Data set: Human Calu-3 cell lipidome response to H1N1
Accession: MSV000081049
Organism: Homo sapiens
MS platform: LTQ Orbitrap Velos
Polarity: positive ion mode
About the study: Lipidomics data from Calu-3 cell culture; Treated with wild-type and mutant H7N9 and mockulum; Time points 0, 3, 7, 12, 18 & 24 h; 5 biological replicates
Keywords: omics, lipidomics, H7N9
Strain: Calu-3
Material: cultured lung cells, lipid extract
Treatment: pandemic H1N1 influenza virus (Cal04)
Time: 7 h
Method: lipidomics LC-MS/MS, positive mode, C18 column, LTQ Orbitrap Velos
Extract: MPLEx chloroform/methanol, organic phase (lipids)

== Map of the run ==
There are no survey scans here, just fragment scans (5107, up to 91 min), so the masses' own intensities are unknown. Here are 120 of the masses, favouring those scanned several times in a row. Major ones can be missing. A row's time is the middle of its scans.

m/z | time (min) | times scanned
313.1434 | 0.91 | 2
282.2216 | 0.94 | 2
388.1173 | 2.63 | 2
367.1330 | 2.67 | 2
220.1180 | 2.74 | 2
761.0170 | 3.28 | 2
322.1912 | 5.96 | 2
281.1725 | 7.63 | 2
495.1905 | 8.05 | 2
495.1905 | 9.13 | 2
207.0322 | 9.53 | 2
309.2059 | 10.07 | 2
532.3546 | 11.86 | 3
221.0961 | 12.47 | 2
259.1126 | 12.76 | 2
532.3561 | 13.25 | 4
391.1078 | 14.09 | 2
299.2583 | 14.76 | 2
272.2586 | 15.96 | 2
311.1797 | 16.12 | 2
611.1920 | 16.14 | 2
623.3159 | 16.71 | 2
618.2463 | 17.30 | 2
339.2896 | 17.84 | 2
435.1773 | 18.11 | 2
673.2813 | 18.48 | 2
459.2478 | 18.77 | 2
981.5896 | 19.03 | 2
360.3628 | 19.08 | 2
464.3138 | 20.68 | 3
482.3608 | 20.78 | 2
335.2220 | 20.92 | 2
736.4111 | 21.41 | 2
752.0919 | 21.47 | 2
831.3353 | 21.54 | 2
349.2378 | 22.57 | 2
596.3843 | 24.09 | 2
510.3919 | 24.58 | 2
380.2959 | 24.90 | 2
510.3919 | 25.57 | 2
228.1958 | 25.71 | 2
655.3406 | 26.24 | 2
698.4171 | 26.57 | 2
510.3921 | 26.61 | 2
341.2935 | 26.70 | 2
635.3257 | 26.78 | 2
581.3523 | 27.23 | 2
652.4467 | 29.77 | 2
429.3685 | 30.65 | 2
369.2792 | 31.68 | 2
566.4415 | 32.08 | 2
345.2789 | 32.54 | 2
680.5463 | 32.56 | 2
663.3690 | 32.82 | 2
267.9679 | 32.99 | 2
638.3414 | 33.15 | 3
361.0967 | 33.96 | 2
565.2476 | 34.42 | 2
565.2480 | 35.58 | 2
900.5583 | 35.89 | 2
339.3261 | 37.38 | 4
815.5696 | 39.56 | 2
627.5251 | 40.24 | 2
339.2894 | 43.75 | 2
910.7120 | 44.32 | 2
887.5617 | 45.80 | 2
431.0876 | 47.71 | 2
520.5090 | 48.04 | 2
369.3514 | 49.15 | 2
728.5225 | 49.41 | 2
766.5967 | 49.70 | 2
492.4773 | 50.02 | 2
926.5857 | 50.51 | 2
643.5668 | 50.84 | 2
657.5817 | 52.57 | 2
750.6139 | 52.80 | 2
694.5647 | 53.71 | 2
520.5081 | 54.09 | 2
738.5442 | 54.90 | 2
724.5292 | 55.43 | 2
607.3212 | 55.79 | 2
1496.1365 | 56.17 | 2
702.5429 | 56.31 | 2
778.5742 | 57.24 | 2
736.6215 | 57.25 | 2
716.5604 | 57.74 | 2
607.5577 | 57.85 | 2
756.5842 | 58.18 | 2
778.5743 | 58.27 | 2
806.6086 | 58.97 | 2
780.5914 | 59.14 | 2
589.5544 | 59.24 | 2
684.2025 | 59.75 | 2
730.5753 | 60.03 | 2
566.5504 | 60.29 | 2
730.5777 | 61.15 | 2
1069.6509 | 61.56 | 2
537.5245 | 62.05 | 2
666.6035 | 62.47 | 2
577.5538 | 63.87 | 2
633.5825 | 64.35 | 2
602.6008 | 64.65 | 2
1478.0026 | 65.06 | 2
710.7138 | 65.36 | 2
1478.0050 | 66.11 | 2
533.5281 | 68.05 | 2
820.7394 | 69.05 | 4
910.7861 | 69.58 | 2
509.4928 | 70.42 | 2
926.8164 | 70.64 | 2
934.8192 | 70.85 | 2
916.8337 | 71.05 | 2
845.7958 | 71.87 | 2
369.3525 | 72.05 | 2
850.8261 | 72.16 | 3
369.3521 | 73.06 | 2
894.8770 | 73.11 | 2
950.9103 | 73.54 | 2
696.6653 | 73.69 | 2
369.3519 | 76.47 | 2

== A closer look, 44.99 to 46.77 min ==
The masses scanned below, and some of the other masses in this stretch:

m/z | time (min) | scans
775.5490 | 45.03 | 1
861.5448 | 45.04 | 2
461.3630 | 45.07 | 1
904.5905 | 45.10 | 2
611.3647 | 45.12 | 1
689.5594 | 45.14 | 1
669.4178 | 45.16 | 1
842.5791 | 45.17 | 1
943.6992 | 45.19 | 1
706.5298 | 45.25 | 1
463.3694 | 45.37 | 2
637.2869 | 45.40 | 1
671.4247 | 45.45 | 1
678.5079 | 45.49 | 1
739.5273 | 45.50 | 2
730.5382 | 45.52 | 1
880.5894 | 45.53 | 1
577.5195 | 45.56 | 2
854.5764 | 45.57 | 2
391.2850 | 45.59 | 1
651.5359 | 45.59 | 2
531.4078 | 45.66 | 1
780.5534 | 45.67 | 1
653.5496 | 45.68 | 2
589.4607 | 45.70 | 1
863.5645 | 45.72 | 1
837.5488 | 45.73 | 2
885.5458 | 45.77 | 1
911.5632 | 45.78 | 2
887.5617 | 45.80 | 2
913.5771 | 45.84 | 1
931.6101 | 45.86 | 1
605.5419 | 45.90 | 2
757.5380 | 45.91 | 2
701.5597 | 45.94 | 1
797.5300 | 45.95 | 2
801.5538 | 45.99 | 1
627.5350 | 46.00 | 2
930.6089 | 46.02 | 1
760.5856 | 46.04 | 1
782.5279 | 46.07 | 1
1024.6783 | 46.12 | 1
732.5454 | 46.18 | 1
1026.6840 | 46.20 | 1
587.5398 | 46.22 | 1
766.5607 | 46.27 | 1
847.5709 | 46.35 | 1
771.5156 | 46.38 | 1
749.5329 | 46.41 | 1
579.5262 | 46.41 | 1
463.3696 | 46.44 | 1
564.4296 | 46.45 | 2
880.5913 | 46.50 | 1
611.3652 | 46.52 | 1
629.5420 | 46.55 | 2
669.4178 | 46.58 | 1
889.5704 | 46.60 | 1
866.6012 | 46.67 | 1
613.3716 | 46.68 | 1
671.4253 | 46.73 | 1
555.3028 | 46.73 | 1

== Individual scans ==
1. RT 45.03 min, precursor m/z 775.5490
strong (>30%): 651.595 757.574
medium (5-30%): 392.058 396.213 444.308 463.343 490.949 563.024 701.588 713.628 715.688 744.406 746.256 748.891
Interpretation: Tentative composition C42H80O10P+. This ion alone may not settle the call.

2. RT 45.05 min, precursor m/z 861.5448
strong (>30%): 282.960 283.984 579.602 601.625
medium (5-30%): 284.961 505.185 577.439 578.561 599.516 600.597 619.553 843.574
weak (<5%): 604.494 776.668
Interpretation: Tentative composition C45H82O13P+. This ion alone may not settle the call.

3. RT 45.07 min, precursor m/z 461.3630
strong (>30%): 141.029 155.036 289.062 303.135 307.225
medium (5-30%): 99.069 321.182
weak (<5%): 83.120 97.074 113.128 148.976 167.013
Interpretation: Tentative composition C29H49O4+. This spectrum alone may not be enough to confirm it. Much of the strong signal is not assigned to this ion.

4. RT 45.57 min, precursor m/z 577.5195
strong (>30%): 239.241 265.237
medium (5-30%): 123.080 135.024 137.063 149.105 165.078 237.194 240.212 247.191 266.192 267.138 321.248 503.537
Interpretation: Tentative composition C37H69O4+. A better scan would help confirm this.

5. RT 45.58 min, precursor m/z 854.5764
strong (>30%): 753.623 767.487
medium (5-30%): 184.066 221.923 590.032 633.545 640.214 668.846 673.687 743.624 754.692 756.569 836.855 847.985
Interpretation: Tentative composition C43H85NO13P+. This ion alone may not settle the call. Much of the strong signal is not assigned to this ion.

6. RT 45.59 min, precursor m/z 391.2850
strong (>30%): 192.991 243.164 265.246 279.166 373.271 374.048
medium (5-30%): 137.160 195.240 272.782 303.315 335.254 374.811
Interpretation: Tentative composition C24H39O4+. A better scan would help confirm this.

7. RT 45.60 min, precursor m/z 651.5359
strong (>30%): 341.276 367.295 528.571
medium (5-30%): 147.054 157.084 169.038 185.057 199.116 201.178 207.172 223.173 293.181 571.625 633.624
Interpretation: Composition C43H71O4+; not identified further. A better scan would help confirm this. Much of the strong signal is not assigned to this ion.

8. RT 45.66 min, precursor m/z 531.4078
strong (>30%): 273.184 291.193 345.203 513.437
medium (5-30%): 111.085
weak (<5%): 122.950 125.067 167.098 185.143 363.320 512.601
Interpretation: Tentative composition C30H59O5S+. A better scan would help confirm this. Much of the strong signal is not assigned to this ion.

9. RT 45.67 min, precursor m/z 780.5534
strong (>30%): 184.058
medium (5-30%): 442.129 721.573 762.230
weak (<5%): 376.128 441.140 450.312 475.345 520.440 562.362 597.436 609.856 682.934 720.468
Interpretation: Tentative composition C44H79NO8P+.

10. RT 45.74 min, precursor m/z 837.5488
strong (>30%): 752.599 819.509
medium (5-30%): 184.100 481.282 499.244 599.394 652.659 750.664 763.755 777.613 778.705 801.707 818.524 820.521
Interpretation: Tentative composition C43H82O13P+. This ion alone may not settle the call. Much of the strong signal is not assigned to this ion.

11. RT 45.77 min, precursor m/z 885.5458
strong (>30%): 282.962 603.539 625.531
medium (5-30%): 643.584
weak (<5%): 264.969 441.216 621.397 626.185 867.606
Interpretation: Tentative composition C47H82O13P+. This ion alone may not settle the call.

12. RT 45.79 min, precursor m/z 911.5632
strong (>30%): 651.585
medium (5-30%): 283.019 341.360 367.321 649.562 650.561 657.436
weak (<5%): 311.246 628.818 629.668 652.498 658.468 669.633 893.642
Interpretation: Tentatively the lipid PI 40:6 (C49H83O13P, [M+H]+). A better scan would help confirm this. (p = 0.66).
Peak formulas, by exact mass:
367.321: C23H43O3+
649.562: C37H77O8+

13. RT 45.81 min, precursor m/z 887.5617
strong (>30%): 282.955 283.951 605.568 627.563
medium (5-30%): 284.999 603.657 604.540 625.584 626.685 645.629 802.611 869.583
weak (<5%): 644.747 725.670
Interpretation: Composition C45H85NaO13P+; not identified further. A better scan would help confirm this.

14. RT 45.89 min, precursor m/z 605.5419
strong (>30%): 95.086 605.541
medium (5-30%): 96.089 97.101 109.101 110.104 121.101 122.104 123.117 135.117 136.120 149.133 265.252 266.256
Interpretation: By mass alone: 149.133 C11H17+, 135.117 C10H15+, 123.117 C9H15+, 121.101 C9H13+, 109.101 C8H13+, 97.101 C7H13+, 95.086 C7H11+. No confident formula. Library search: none.

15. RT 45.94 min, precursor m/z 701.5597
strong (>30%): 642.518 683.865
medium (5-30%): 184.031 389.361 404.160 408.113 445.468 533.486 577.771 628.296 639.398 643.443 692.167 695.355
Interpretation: Tentative composition C39H78N2O6P+. A better scan would help confirm this.

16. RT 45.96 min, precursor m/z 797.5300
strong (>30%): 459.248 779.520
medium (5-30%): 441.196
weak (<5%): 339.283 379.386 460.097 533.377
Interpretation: Tentative composition C42H79NaO10P+. (p = 0.68). Likely class: Glycerophospholipids.
Peak formulas, by exact mass:
779.520: C42H77NaO9P+

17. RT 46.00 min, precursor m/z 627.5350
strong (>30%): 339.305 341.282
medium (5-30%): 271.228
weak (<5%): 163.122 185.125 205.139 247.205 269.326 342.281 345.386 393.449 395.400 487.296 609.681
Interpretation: Tentative composition C41H71O4+.
Peak formulas, by exact mass:
339.305: C25H39+

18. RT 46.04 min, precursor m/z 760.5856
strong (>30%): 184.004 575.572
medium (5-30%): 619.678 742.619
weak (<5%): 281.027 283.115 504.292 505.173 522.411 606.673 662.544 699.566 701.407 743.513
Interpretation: Tentative composition C42H83NO8P+. A better scan would help confirm this.

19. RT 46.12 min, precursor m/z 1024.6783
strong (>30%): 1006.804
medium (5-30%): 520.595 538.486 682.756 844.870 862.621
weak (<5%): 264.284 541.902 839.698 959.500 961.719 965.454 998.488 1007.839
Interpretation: Tentative composition C52H98NO18+. A better scan would help confirm this. Much of the strong signal is not assigned to this ion.

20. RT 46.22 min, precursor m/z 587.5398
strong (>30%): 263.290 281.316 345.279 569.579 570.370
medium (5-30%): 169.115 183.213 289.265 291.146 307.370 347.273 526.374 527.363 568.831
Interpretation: No confident formula. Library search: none.

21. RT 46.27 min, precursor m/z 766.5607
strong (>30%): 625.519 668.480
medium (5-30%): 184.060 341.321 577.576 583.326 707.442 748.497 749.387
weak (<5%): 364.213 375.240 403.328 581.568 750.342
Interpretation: Tentative composition C40H81NO10P+. A better scan would help confirm this. (p = 0.72).
Peak formulas, by exact mass:
184.060: C8H10NO4+
341.321: C25H41+
668.480: C38H69O7P+•

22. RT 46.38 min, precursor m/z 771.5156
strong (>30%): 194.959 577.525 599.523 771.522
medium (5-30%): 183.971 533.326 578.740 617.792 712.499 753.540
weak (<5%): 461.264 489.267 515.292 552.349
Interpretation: Tentative composition C40H77NaO10P+. A better scan would help confirm this.

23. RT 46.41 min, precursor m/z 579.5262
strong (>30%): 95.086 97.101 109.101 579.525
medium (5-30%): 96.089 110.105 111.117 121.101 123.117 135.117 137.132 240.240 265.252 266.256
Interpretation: By mass alone: 137.132 C10H17+, 135.117 C10H15+, 123.117 C9H15+, 121.101 C9H13+, 111.117 C8H15+, 109.101 C8H13+, 97.101 C7H13+, 95.086 C7H11+. No confident formula. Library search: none.

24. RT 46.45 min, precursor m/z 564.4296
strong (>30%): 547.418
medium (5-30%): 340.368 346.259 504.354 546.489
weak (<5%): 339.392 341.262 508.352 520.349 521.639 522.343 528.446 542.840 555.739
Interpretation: Composition C30H62NO6S+; not identified further. A better scan would help confirm this.

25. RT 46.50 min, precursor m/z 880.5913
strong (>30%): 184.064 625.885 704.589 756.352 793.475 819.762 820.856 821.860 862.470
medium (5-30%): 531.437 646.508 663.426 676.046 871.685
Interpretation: Tentative composition C45H87NO13P+.

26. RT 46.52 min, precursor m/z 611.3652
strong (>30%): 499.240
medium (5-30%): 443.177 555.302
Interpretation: Tentative composition C40H52O3P+. (p = 0.66). Likely class: Benzene and substituted derivatives.
Peak formulas, by exact mass:
443.177: C28H28O3P+
499.240: C32H36O3P+
555.302: C36H44O3P+
Possible structures for C40H51O3P [M+H]+ (probability):
CC(C)(C)c1ccc(OP(Oc2ccc(-c3ccccc3)cc2)Oc2ccc(C(C)(C)C)cc2C(C)(C)C)c(C(C)(C)C)c1 (in silico) 0.10
something else 0.90

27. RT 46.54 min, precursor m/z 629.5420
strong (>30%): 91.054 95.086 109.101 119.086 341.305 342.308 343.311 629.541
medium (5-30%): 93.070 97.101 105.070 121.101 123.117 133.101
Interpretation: By mass alone: 133.101 C10H13+, 123.117 C9H15+, 121.101 C9H13+, 119.086 C9H11+, 109.101 C8H13+, 105.070 C8H9+, 97.101 C7H13+, 95.086 C7H11+, 93.070 C7H9+, 91.054 C7H7+. Often a marker: 91.054 (benzyl or tropylium); isomers are possible. No confident formula. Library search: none.

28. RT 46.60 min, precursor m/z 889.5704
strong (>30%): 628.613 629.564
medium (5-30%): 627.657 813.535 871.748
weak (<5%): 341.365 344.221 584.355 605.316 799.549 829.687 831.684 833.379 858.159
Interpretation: Tentatively the lipid PI 38:4 (C47H83O13P, [M+H]+). What was isolated is the M+2 isotope of that ion. (p = 0.57)

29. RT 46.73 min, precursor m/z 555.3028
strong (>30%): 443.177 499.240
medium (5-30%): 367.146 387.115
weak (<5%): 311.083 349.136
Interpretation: C36H44O3P+; most likely C36H43O3P as [M+H]+. No structure assigned. (p = 0.86). Likely class: Benzene and substituted derivatives.
Peak formulas, by exact mass:
367.146: C22H24O3P+
387.115: C24H20O3P+
443.177: C28H28O3P+
499.240: C32H36O3P+

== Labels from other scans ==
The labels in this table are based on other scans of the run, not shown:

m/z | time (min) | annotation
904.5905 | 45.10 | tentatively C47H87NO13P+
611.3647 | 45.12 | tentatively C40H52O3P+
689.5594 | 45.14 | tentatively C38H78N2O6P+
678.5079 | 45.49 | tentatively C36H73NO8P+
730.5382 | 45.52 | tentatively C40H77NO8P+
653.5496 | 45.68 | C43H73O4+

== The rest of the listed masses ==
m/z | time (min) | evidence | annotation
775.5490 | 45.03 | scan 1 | tentatively C42H80O10P+
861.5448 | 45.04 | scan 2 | tentatively C45H82O13P+
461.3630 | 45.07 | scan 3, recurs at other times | tentatively C29H49O4+ (the spectrum may be mixed) (perhaps background, or a peak's tail)
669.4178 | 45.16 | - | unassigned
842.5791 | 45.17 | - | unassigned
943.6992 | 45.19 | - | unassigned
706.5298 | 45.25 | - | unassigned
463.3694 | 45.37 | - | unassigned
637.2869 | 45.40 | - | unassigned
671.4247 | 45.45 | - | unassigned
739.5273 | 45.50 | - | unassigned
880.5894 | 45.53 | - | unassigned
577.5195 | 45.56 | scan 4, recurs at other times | tentatively C37H69O4+ (perhaps background, or a peak's tail)
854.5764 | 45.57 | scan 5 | tentatively C43H85NO13P+ (the spectrum may be mixed)
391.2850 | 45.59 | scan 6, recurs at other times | tentatively C24H39O4+ (perhaps background, or a peak's tail)
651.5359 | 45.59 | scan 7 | probably C43H71O4+ (the spectrum may be mixed)
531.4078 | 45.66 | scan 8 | tentatively C30H59O5S+ (the spectrum may be mixed)
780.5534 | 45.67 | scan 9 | tentatively C44H79NO8P+
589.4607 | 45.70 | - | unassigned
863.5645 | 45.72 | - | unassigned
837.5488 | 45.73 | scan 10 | tentatively C43H82O13P+ (the spectrum may be mixed)
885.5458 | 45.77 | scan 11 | tentatively C47H82O13P+
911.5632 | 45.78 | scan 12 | tentatively PI 40:6, C49H83O13P [M+H]+
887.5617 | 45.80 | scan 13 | probably C45H85NaO13P+
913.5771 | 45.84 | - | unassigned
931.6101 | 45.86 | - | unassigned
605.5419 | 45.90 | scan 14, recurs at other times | unassigned (perhaps background, or a peak's tail)
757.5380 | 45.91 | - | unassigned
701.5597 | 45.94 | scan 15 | tentatively C39H78N2O6P+
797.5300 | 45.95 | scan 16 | tentatively C42H79NaO10P+
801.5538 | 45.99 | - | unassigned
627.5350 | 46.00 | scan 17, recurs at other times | tentatively C41H71O4+ (perhaps background, or a peak's tail)
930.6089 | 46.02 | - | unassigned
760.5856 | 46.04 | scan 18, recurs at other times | tentatively C42H83NO8P+ (perhaps background, or a peak's tail)
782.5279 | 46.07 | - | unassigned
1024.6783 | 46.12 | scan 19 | tentatively C52H98NO18+ (the spectrum may be mixed)
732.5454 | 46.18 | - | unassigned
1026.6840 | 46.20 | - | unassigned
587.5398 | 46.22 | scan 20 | unassigned
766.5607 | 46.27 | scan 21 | tentatively C40H81NO10P+
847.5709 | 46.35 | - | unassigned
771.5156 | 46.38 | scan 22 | tentatively C40H77NaO10P+
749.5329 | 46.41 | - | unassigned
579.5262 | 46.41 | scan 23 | unassigned
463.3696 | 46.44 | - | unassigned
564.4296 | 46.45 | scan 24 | probably C30H62NO6S+
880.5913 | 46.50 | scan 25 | tentatively C45H87NO13P+
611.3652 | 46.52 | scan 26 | tentatively C40H52O3P+
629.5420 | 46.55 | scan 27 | unassigned
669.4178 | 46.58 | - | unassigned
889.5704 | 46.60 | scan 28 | perhaps an isotope peak of C47H84O13P+
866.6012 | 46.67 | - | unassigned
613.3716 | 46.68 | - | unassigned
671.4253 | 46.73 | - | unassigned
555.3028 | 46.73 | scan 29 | probably C36H43O3P [M+H]+